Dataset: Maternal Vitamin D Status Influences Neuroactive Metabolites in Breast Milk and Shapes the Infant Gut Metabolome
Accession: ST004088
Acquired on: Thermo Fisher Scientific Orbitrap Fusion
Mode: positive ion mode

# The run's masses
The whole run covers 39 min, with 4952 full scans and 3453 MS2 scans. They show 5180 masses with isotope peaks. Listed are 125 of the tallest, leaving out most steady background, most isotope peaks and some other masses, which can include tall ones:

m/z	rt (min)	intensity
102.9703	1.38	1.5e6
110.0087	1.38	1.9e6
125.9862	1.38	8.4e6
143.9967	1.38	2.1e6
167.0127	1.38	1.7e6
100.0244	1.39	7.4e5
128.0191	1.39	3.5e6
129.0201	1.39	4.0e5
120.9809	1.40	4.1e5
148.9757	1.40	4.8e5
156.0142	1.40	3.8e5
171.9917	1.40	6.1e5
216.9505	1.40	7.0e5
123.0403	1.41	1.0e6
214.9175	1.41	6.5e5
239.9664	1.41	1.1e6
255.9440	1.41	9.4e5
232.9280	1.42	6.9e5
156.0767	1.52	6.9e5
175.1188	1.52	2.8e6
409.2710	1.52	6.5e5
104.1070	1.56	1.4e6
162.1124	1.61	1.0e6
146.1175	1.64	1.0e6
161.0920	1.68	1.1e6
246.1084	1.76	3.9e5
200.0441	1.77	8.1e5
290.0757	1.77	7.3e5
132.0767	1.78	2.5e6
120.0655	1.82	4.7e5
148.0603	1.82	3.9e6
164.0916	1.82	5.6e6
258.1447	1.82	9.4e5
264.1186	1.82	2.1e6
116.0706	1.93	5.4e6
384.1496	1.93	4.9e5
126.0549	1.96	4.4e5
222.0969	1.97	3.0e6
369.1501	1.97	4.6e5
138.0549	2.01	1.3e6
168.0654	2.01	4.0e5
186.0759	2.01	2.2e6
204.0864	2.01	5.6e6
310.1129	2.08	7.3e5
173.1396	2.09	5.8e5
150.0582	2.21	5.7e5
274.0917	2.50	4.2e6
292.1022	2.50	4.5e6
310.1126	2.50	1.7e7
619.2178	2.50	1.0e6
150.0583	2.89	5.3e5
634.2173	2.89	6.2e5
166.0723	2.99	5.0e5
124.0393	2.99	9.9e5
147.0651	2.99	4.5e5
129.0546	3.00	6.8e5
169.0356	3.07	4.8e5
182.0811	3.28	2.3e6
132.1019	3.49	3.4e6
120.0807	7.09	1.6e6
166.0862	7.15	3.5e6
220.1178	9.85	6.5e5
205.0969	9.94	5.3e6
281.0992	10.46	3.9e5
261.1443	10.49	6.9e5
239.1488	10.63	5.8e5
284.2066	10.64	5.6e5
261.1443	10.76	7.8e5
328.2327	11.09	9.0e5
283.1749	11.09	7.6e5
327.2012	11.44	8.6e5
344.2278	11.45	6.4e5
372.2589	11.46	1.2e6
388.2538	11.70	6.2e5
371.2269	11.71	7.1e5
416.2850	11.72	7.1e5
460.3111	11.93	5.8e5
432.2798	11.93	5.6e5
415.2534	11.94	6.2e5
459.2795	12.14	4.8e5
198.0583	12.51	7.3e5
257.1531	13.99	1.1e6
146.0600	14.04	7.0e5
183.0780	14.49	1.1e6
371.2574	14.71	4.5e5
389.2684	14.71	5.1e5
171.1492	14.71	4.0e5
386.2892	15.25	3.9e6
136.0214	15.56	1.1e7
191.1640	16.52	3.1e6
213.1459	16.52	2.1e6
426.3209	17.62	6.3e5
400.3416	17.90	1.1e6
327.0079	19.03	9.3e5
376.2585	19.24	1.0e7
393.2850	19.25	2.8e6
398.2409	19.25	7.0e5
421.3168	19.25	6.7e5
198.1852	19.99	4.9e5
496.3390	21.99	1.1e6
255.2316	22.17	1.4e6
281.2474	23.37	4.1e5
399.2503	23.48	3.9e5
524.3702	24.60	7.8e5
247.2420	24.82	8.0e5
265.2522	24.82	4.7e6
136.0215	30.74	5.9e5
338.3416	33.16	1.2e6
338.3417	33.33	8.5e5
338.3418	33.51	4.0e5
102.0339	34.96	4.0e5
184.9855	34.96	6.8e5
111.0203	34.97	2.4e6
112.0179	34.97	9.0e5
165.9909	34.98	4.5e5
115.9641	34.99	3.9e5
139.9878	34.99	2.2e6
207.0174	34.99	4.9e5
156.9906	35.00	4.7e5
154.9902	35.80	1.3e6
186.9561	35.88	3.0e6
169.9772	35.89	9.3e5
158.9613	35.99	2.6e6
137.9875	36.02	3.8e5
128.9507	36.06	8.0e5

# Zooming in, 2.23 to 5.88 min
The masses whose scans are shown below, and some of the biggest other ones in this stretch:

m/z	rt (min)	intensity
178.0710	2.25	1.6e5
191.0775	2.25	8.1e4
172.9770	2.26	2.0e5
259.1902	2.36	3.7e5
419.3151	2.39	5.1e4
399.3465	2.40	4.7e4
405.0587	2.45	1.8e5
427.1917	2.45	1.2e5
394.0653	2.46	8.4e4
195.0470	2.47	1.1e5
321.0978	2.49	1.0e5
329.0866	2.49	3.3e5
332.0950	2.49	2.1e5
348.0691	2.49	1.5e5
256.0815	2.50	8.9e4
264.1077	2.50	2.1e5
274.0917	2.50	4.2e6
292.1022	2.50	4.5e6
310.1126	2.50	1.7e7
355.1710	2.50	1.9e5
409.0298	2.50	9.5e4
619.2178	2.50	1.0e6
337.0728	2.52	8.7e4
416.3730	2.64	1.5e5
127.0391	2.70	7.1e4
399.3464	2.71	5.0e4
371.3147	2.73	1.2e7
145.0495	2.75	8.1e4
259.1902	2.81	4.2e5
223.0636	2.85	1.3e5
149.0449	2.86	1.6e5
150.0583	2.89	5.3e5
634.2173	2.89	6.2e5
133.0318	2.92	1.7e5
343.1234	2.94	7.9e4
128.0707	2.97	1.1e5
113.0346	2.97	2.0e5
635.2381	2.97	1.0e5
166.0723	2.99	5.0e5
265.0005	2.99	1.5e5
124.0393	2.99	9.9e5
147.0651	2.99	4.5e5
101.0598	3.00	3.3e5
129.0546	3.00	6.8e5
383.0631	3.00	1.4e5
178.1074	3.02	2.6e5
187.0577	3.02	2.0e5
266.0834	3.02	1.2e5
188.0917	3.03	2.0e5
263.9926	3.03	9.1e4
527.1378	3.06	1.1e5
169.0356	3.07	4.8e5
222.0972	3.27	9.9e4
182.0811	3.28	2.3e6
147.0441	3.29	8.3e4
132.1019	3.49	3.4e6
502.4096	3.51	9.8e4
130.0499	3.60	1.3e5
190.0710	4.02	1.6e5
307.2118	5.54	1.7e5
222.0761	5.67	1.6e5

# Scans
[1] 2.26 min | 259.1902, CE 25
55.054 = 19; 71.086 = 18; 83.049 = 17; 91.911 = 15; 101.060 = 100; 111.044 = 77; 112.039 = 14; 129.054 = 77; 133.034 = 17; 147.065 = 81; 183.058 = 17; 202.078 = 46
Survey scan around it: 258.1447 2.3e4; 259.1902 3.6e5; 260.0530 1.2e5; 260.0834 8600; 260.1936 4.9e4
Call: [M+H]+ of C14H26O4; probably Mono(2-ethylhexyl) adipate, CCCCC(CC)COC(=O)CCCCC(=O)O or a near isomer. (p = 0.80). Likely class: Fatty Acyls.
Peak formulas, by exact mass: 55.054 C4H7+ | 71.086 C5H11+ | 83.049 C5H7O+ | 101.060 C5H9O2+ | 111.044 C6H7O2+ | 129.054 C6H9O3+ | 147.065 C6H11O4+
Structure candidates for C14H26O4 [M+H]+, most likely first: Mono(2-ethylhexyl) adipate, CCCCC(CC)COC(=O)CCCCC(=O)O, p=0.20 | Diisobutyl adipate, CC(C)COC(=O)CCCCC(=O)OCC(C)C, p=0.04 | none of these, p=0.76

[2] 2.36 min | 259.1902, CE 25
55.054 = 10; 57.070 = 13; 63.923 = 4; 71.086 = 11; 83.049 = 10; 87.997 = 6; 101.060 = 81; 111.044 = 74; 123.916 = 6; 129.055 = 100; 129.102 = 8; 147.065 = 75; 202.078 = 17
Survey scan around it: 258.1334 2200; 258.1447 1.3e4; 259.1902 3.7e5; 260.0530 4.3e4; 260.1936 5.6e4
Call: [M+H]+ of C14H26O4; probably Mono(2-ethylhexyl) adipate, CCCCC(CC)COC(=O)CCCCC(=O)O or a near isomer. (p = 0.82). Likely class: Fatty Acyls.
Peak formulas, by exact mass: 55.054 C4H7+ | 57.070 C4H9+ | 71.086 C5H11+ | 83.049 C5H7O+ | 101.060 C5H9O2+ | 111.044 C6H7O2+ | 129.055 C6H9O3+ | 147.065 C6H11O4+
Structure candidates for C14H26O4 [M+H]+, most likely first: Mono(2-ethylhexyl) adipate, CCCCC(CC)COC(=O)CCCCC(=O)O, p=0.20 | Diisobutyl adipate, CC(C)COC(=O)CCCCC(=O)OCC(C)C, p=0.04 | none of these, p=0.76

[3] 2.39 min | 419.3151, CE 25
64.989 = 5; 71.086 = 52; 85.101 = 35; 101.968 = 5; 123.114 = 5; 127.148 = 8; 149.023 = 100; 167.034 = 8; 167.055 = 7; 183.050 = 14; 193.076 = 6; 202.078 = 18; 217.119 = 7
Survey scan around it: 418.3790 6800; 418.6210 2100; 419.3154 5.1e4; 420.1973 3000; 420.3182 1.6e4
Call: [M+H]+ of C26H42O4; probably Diisononyl phthalate, CC(C)CCCCCCOC(=O)c1ccccc1C(=O)OCCCCCCC(C)C or a near isomer. (p = 0.81). Likely class: Benzene and substituted derivatives.
Peak formulas, by exact mass: 71.086 C5H11+ | 85.101 C6H13+ | 127.148 C9H19+ | 149.023 C8H5O3+ | 167.034 C8H7O4+
Structure candidates for C26H42O4 [M+H]+, most likely first: Diisononyl phthalate, CC(C)CCCCCCOC(=O)c1ccccc1C(=O)OCCCCCCC(C)C, p=0.20 | Bis(3,5,5-trimethylhexyl) phthalate, CC(CCOC(=O)c1ccccc1C(=O)OCCC(C)CC(C)(C)C)CC(C)(C)C, p=0.09 | bis(2,4-dimethylheptyl) benzene-1,2-dicarboxylate, CCCC(C)CC(C)COC(=O)c1ccccc1C(=O)OCC(C)CC(C)CCC, p=0.05 | Dinonyl phthalate, CCCCCCCCCOC(=O)c1ccccc1C(=O)OCCCCCCCCC, p=0.04 | none of these, p=0.62

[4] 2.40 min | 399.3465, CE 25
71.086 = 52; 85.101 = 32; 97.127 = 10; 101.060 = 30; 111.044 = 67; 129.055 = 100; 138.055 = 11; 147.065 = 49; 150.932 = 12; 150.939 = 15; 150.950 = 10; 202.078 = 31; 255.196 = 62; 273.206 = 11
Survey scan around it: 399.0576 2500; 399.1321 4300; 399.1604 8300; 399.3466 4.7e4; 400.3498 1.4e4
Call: C24H47O4+; most likely C24H46O4 as [M+H]+. No structure assigned. (p = 0.99). Likely class: Fatty Acyls.
Peak formulas, by exact mass: 71.086 C5H11+ | 85.101 C6H13+ | 101.060 C5H9O2+ | 111.044 C6H7O2+ | 129.055 C6H9O3+ | 147.065 C6H11O4+ | 255.196 C15H27O3+ | 273.206 C15H29O4+
Structure candidates for C24H46O4 [M+H]+, most likely first: bis(7-methyloctyl) hexanedioate, CC(C)CCCCCCOC(=O)CCCCC(=O)OCCCCCCC(C)C, p=0.21 | bis(3,5,5-trimethylhexyl) hexanedioate, CC(CCOC(=O)CCCCC(=O)OCCC(C)CC(C)(C)C)CC(C)(C)C, p=0.05 | none of these, p=0.74

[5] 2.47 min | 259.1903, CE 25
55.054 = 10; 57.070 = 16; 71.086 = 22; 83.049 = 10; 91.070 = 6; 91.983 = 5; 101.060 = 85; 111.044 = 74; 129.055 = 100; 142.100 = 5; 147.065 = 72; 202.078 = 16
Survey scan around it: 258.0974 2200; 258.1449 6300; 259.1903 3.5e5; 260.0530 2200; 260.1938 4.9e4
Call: [M+H]+ of C14H26O4; probably Mono(2-ethylhexyl) adipate, CCCCC(CC)COC(=O)CCCCC(=O)O or a near isomer. (p = 0.83). Likely class: Fatty Acyls.
Peak formulas, by exact mass: 55.054 C4H7+ | 57.070 C4H9+ | 71.086 C5H11+ | 83.049 C5H7O+ | 101.060 C5H9O2+ | 111.044 C6H7O2+ | 129.055 C6H9O3+ | 147.065 C6H11O4+
Structure candidates for C14H26O4 [M+H]+, most likely first: Mono(2-ethylhexyl) adipate, CCCCC(CC)COC(=O)CCCCC(=O)O, p=0.20 | Diisobutyl adipate, CC(C)COC(=O)CCCCC(=O)OCC(C)C, p=0.04 | none of these, p=0.76

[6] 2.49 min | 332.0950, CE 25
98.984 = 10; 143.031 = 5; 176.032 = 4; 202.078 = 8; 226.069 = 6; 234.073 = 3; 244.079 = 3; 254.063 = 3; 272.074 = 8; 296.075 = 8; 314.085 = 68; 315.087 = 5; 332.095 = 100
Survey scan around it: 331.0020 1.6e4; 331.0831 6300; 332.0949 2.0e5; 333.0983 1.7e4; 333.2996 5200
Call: [M+Na]+ of C11H19NO9. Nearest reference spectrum N-acetylneuraminate, CC(O)=NC1C(O)CC(O)(C(=O)O)OC1C(O)C(O)CO; the fit is partial, so an isomer is as likely. (Organic oxygen compounds / Organooxygen compounds).
Peak formulas, by exact mass: 143.031 C4H8NaO4+ | 226.069 C8H13NNaO5+ | 244.079 C8H15NNaO6+ (C3H4O3 lost) | 254.063 C9H13NNaO6+ (C2H6O3 lost) | 272.074 C9H15NNaO7+ (C2H4O2 lost) | 314.085 C11H17NNaO8+ (H2O lost) | 332.095 C11H19NNaO9+ (precursor)

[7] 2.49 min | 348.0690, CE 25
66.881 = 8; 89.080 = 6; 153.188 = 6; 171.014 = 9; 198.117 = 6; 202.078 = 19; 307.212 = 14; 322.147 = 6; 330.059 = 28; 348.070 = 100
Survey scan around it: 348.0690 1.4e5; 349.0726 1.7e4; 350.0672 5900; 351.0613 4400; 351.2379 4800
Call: Elutes with scan 6, and together they fit one molecule, C11H19NO9, as [M+Na]+ there and [M+K]+ here. So this ion is probably C11H19KNO9+.

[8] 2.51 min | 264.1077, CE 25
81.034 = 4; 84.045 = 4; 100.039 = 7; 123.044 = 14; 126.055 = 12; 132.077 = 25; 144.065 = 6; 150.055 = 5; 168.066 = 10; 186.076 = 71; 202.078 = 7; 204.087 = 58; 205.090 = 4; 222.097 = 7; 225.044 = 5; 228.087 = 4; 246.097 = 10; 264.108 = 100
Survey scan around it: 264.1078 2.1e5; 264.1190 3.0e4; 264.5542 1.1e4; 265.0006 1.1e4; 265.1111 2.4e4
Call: C10H18NO7+; most likely C10H17NO7 as [M+H]+. No structure assigned. (p = 0.79).
Peak formulas, by exact mass: 81.034 C5H5O+ | 84.045 C4H6NO+ | 100.039 C4H6NO2+ | 123.044 C7H7O2+ | 126.055 C6H8NO2+ | 144.065 C6H10NO3+ | 150.055 C8H8NO2+ | 168.066 C8H10NO3+ | 186.076 C8H12NO4+ (C2H6O3 lost) | 204.087 C8H14NO5+ (C2H4O2 lost) | 222.097 C8H16NO6+ (C2H2O lost) | 228.087 C10H14NO5+ (2 H2O lost) | 246.097 C10H16NO6+ (H2O lost) | 264.108 C10H18NO7+ (precursor)

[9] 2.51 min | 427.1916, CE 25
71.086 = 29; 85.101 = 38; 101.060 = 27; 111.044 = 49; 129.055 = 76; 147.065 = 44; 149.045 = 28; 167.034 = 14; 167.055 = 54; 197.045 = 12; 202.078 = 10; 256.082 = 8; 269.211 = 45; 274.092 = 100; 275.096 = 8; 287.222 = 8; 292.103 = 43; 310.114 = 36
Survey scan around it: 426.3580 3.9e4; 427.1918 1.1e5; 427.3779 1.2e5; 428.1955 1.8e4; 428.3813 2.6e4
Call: Fragments with one fitting formula: 149.045 C5H9O5+, 129.055 C6H9O3+, 111.044 C6H7O2+, 101.060 C5H9O2+, 85.101 C6H13+, 71.086 C5H11+. The spectrum may be mixed.

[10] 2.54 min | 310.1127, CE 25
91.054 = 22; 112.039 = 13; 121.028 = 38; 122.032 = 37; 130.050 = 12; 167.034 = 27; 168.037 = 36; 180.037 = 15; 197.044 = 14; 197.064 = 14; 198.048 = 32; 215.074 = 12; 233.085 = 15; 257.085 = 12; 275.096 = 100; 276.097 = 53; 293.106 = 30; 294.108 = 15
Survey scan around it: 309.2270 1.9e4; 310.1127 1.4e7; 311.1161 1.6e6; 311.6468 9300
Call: Comes out with scan 6, and the two masses fit one molecule, C11H19NO9, as [M+Na]+ there and [M+H]+ here. That would make the ion C11H20NO9+.

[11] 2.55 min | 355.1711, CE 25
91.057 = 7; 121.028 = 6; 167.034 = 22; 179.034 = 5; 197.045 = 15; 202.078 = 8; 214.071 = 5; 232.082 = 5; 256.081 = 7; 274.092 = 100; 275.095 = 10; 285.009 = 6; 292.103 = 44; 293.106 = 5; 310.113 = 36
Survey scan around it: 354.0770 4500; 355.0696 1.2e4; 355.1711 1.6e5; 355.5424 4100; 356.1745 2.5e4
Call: Tentatively CCOC1(C(=O)O)CC(O)C(NC(C)=O)C(C(O)C(O)CO)O1 (C13H23NO9, [M+NH4]+). (p = 0.52). Likely class: Organooxygen compounds.
Peak formulas, by exact mass: 121.028 C7H5O2+ | 167.034 C8H7O4+ | 179.034 C9H7O4+ | 256.081 C11H14NO6+ | 274.092 C11H16NO7+ | 292.103 C11H18NO8+ | 310.113 C11H20NO9+ (C2H7N lost)
Structure candidates for C13H23NO9 [M+NH4]+, most likely first: CCOC1(C(=O)O)CC(O)C(NC(C)=O)C(C(O)C(O)CO)O1, p=0.52 | CCOC(C(O)CO)C1OC(O)(C(=O)O)CC(O)C1NC(C)=O, p=0.04 | none of these, p=0.44

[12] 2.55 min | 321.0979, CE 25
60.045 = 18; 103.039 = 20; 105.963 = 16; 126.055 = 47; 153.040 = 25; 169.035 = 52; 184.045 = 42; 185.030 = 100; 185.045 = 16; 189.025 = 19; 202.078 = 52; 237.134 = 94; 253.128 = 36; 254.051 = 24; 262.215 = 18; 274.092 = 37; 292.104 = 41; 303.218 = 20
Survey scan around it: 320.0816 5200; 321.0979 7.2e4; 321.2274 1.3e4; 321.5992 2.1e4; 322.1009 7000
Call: Fragments with one fitting formula: 126.055 C6H8NO2+, 103.039 C4H7O3+, 60.045 C2H6NO+.

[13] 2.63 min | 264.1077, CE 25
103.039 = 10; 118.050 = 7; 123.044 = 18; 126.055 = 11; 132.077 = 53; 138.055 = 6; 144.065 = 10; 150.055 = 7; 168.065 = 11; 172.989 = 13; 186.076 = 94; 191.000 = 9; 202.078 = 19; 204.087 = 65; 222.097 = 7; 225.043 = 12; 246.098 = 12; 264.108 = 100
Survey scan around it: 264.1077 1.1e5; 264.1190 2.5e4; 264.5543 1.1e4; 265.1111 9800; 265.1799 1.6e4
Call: C10H18NO7+; most likely C10H17NO7 as [M+H]+. No structure assigned. (p = 0.77).
Peak formulas, by exact mass: 103.039 C4H7O3+ | 118.050 C4H8NO3+ | 123.044 C7H7O2+ | 126.055 C6H8NO2+ | 138.055 C7H8NO2+ | 144.065 C6H10NO3+ | 150.055 C8H8NO2+ | 168.065 C8H10NO3+ | 186.076 C8H12NO4+ (C2H6O3 lost) | 204.087 C8H14NO5+ (C2H4O2 lost) | 222.097 C8H16NO6+ (C2H2O lost) | 246.098 C10H16NO6+ (H2O lost) | 264.108 C10H18NO7+ (precursor)

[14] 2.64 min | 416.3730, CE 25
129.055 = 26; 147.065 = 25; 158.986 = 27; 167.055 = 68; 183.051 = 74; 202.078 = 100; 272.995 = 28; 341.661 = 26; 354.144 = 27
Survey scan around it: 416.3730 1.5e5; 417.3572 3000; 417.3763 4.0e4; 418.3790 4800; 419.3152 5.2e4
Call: Ion formula probably C24H50NO4+. This scan alone may not settle the call. Much of the strong signal is not assigned to this ion.

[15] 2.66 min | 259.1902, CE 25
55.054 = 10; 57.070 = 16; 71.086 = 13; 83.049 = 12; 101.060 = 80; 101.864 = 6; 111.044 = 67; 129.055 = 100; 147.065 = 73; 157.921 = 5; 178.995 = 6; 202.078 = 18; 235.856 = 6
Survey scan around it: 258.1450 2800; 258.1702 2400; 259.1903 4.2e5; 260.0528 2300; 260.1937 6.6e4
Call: [M+H]+ of C14H26O4; probably Mono(2-ethylhexyl) adipate, CCCCC(CC)COC(=O)CCCCC(=O)O or a near isomer. (p = 0.82). Likely class: Fatty Acyls.
Peak formulas, by exact mass: 55.054 C4H7+ | 57.070 C4H9+ | 71.086 C5H11+ | 83.049 C5H7O+ | 101.060 C5H9O2+ | 111.044 C6H7O2+ | 129.055 C6H9O3+ | 147.065 C6H11O4+
Structure candidates for C14H26O4 [M+H]+, most likely first: Mono(2-ethylhexyl) adipate, CCCCC(CC)COC(=O)CCCCC(=O)O, p=0.20 | Diisobutyl adipate, CC(C)COC(=O)CCCCC(=O)OCC(C)C, p=0.04 | none of these, p=0.76

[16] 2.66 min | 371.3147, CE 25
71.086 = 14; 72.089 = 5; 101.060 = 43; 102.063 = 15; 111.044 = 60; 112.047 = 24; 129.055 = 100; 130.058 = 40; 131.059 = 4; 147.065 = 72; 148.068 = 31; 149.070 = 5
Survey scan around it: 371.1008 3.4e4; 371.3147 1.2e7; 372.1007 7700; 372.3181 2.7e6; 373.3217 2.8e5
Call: Tentatively Di(2-ethylhexyl) adipate, CCCCC(CC)COC(=O)CCCCC(=O)OCC(CC)CCCC (C22H42O4, [M+H]+). (p = 0.69). Likely class: Fatty Acyls.
Peak formulas, by exact mass: 71.086 C5H11+ | 101.060 C5H9O2+ | 111.044 C6H7O2+ | 129.055 C6H9O3+ | 147.065 C6H11O4+
Structure candidates for C22H42O4 [M+H]+, most likely first: Di(2-ethylhexyl) adipate, CCCCC(CC)COC(=O)CCCCC(=O)OCC(CC)CCCC, p=0.69 | none of these, p=0.31

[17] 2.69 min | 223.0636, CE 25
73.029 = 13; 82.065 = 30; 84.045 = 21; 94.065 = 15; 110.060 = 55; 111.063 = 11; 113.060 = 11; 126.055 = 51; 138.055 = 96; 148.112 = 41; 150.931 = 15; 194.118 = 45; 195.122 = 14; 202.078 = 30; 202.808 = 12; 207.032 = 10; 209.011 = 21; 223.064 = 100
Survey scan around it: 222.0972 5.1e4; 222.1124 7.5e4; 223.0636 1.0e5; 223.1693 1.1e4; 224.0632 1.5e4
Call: Fragments with one fitting formula: 113.060 C6H9O2+, 110.060 C6H8NO+, 94.065 C6H8N+, 84.045 C4H6NO+, 82.065 C5H8N+, 73.029 C3H5O2+. Possible markers: 84.045 (glutamate or glutamine fragment).

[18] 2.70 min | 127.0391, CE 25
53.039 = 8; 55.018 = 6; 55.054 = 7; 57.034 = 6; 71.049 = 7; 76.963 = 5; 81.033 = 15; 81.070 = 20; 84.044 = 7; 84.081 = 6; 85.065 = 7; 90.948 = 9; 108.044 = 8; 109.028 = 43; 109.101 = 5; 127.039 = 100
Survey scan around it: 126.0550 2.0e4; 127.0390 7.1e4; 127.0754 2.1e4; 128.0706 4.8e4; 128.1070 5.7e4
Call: Neutral losses: H2O to 109.028, CH2O2 to 81.033, C2H2O3 to 53.039. Fragments with one fitting formula: 109.028 C6H5O2+, 81.033 C5H5O+, 71.049 C4H7O+, 57.034 C3H5O+, 55.054 C4H7+, 55.018 C3H3O+, 53.039 C4H5+.

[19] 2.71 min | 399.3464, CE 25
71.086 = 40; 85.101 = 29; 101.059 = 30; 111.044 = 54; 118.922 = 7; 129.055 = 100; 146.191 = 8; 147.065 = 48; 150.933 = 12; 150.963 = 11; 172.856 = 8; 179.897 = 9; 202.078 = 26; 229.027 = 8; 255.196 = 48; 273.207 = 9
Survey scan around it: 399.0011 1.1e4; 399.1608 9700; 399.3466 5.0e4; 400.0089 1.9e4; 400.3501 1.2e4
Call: C24H47O4+; most likely C24H46O4 as [M+H]+. No structure assigned. (p = 0.99). Likely class: Fatty Acyls.
Peak formulas, by exact mass: 71.086 C5H11+ | 85.101 C6H13+ | 101.059 C5H9O2+ | 111.044 C6H7O2+ | 129.055 C6H9O3+ | 147.065 C6H11O4+ | 255.196 C15H27O3+
Structure candidates for C24H46O4 [M+H]+, most likely first: bis(7-methyloctyl) hexanedioate, CC(C)CCCCCCOC(=O)CCCCC(=O)OCCCCCCC(C)C, p=0.21 | bis(3,5,5-trimethylhexyl) hexanedioate, CC(CCOC(=O)CCCCC(=O)OCCC(C)CC(C)(C)C)CC(C)(C)C, p=0.05 | none of these, p=0.74

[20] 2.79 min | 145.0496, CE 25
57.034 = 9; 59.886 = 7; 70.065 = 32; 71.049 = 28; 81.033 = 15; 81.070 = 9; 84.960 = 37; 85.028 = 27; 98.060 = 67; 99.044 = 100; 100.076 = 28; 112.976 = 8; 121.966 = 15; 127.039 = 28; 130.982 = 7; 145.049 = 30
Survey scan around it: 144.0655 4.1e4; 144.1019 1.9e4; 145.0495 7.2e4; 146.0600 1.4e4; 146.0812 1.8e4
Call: Neutral losses: H2O to 127.039, CH2O2 to 99.044, C2H4O2 to 85.028, C2H2O3 to 71.049. Fragments with one fitting formula: 127.039 C6H7O3+, 99.044 C5H7O2+, 85.028 C4H5O2+, 81.033 C5H5O+, 71.049 C4H7O+, 57.034 C3H5O+.

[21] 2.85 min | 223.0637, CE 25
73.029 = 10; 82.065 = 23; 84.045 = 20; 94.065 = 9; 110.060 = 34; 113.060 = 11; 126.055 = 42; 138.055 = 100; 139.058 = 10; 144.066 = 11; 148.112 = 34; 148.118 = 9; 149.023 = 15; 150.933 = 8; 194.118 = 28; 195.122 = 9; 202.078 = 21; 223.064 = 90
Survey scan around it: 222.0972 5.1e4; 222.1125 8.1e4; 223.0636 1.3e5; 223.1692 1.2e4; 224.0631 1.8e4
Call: Fragments with one fitting formula: 144.066 C6H10NO3+, 113.060 C6H9O2+, 110.060 C6H8NO+, 94.065 C6H8N+, 84.045 C4H6NO+, 82.065 C5H8N+, 73.029 C3H5O2+. Possible markers: 84.045 (glutamate or glutamine fragment).

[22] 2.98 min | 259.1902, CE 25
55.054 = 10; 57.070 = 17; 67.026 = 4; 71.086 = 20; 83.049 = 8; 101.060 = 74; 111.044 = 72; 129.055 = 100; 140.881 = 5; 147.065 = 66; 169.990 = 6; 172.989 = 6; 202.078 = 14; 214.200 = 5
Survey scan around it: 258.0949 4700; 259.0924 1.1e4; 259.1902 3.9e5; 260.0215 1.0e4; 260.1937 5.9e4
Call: [M+H]+ of C14H26O4; probably Mono(2-ethylhexyl) adipate, CCCCC(CC)COC(=O)CCCCC(=O)O or a near isomer. (p = 0.83). Likely class: Fatty Acyls.
Peak formulas, by exact mass: 55.054 C4H7+ | 57.070 C4H9+ | 71.086 C5H11+ | 83.049 C5H7O+ | 101.060 C5H9O2+ | 111.044 C6H7O2+ | 129.055 C6H9O3+ | 147.065 C6H11O4+
Structure candidates for C14H26O4 [M+H]+, most likely first: Mono(2-ethylhexyl) adipate, CCCCC(CC)COC(=O)CCCCC(=O)O, p=0.20 | Diisobutyl adipate, CC(C)COC(=O)CCCCC(=O)OCC(C)C, p=0.04 | none of these, p=0.76

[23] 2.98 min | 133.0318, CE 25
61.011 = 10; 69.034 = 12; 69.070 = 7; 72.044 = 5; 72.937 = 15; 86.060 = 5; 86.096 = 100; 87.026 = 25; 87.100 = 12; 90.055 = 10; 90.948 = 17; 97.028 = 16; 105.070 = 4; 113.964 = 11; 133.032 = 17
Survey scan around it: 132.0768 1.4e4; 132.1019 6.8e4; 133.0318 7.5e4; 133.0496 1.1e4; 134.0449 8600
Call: Neutral losses: CH2O2 to 87.026. Fragments with one fitting formula: 72.044 C3H6NO+, 69.070 C5H9+, 69.034 C4H5O+.

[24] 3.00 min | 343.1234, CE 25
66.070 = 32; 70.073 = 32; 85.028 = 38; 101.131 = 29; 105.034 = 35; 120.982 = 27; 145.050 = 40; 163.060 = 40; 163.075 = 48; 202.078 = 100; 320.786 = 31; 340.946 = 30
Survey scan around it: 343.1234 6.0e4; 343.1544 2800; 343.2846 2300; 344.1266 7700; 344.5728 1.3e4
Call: Ion formula probably C12H23O11+. Much of the strong signal is not assigned to this ion.

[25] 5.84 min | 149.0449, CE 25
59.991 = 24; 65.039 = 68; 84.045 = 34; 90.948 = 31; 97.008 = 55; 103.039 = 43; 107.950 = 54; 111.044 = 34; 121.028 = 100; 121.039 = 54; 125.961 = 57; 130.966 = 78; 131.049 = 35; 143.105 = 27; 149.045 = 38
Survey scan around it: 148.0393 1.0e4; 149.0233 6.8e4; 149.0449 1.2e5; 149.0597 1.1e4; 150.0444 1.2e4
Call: Ion formula probably C5H9O5+. Possibly formed in the source.

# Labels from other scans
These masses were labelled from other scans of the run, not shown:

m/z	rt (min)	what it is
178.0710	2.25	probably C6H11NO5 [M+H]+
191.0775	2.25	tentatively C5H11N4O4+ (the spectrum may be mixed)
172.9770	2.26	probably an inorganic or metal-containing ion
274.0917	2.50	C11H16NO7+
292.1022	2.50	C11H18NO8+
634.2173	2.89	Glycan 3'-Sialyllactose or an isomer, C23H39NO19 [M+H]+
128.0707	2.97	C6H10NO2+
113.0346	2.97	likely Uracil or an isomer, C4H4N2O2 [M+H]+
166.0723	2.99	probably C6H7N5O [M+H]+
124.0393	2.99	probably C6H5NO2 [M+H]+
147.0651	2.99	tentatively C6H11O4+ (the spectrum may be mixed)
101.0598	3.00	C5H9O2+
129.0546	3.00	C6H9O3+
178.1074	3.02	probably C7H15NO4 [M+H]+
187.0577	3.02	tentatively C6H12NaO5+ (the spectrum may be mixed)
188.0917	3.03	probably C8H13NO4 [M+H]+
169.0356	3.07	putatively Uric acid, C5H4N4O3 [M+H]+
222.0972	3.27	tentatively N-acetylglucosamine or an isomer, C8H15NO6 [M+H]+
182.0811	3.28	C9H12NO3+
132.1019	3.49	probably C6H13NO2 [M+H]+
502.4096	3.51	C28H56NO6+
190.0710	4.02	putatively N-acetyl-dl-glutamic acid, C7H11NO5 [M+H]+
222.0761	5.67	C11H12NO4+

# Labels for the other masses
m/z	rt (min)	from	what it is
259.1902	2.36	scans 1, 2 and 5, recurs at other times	likely Mono(2-ethylhexyl) adipate or an isomer, C14H26O4 [M+H]+, usually a lab contaminant (perhaps background, or a peak's tail)
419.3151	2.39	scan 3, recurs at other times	likely Diisononyl phthalate or an isomer, C26H42O4 [M+H]+, usually a lab contaminant (perhaps background, or a peak's tail)
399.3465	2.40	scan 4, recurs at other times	probably C24H46O4 [M+H]+ (perhaps background, or a peak's tail)
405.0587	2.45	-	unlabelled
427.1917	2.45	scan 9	unlabelled
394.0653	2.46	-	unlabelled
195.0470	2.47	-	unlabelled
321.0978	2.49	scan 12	unlabelled
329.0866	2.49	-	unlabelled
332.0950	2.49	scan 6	tentatively N-acetylneuraminate or an isomer, C11H19NO9 [M+Na]+
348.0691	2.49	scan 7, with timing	probably [M+K]+ of the molecule that gives 332.0950 (tentatively N-acetylneuraminate or an isomer)
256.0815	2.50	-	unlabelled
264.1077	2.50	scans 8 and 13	probably C10H17NO7 [M+H]+
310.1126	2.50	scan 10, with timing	probably [M+H]+ of the molecule that gives 332.0950 (tentatively N-acetylneuraminate or an isomer)
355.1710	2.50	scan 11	tentatively CCOC1(C(=O)O)CC(O)C(NC(C)=O)C(C(O)C(O)CO)O1, C13H23NO9 [M+NH4]+
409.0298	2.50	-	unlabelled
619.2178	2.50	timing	probably [2M+H]+ of the molecule that gives 332.0950 (tentatively N-acetylneuraminate or an isomer)
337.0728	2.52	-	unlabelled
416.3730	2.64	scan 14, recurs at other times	tentatively C24H50NO4+ (the spectrum may be mixed) (perhaps background, or a peak's tail)
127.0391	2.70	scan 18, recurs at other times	unlabelled (perhaps background, or a peak's tail)
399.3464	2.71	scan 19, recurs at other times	probably C24H46O4 [M+H]+ (perhaps background, or a peak's tail)
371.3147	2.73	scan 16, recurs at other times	tentatively Di(2-ethylhexyl) adipate, C22H42O4 [M+H]+, usually a lab contaminant (perhaps background, or a peak's tail)
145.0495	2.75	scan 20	unlabelled
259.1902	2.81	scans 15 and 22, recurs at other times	likely Mono(2-ethylhexyl) adipate or an isomer, C14H26O4 [M+H]+, usually a lab contaminant (perhaps background, or a peak's tail)
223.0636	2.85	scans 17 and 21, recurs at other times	unlabelled (perhaps background, or a peak's tail)
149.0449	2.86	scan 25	tentatively C5H9O5+
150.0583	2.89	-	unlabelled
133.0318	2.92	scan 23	unlabelled
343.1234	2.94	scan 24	tentatively C12H23O11+ (the spectrum may be mixed)
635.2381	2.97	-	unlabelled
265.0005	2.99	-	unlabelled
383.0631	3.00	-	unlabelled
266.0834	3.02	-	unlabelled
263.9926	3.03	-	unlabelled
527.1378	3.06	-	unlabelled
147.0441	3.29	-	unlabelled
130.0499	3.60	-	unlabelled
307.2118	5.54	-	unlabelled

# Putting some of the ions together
- At 2.49 min, 4 masses probably come from one molecule, tentatively N-acetylneuraminate or an isomer (C11H19NO9): 332.0950 [M+Na]+, 310.1126 [M+H]+, 348.0691 [M+K]+ and 619.2178 [2M+H]+.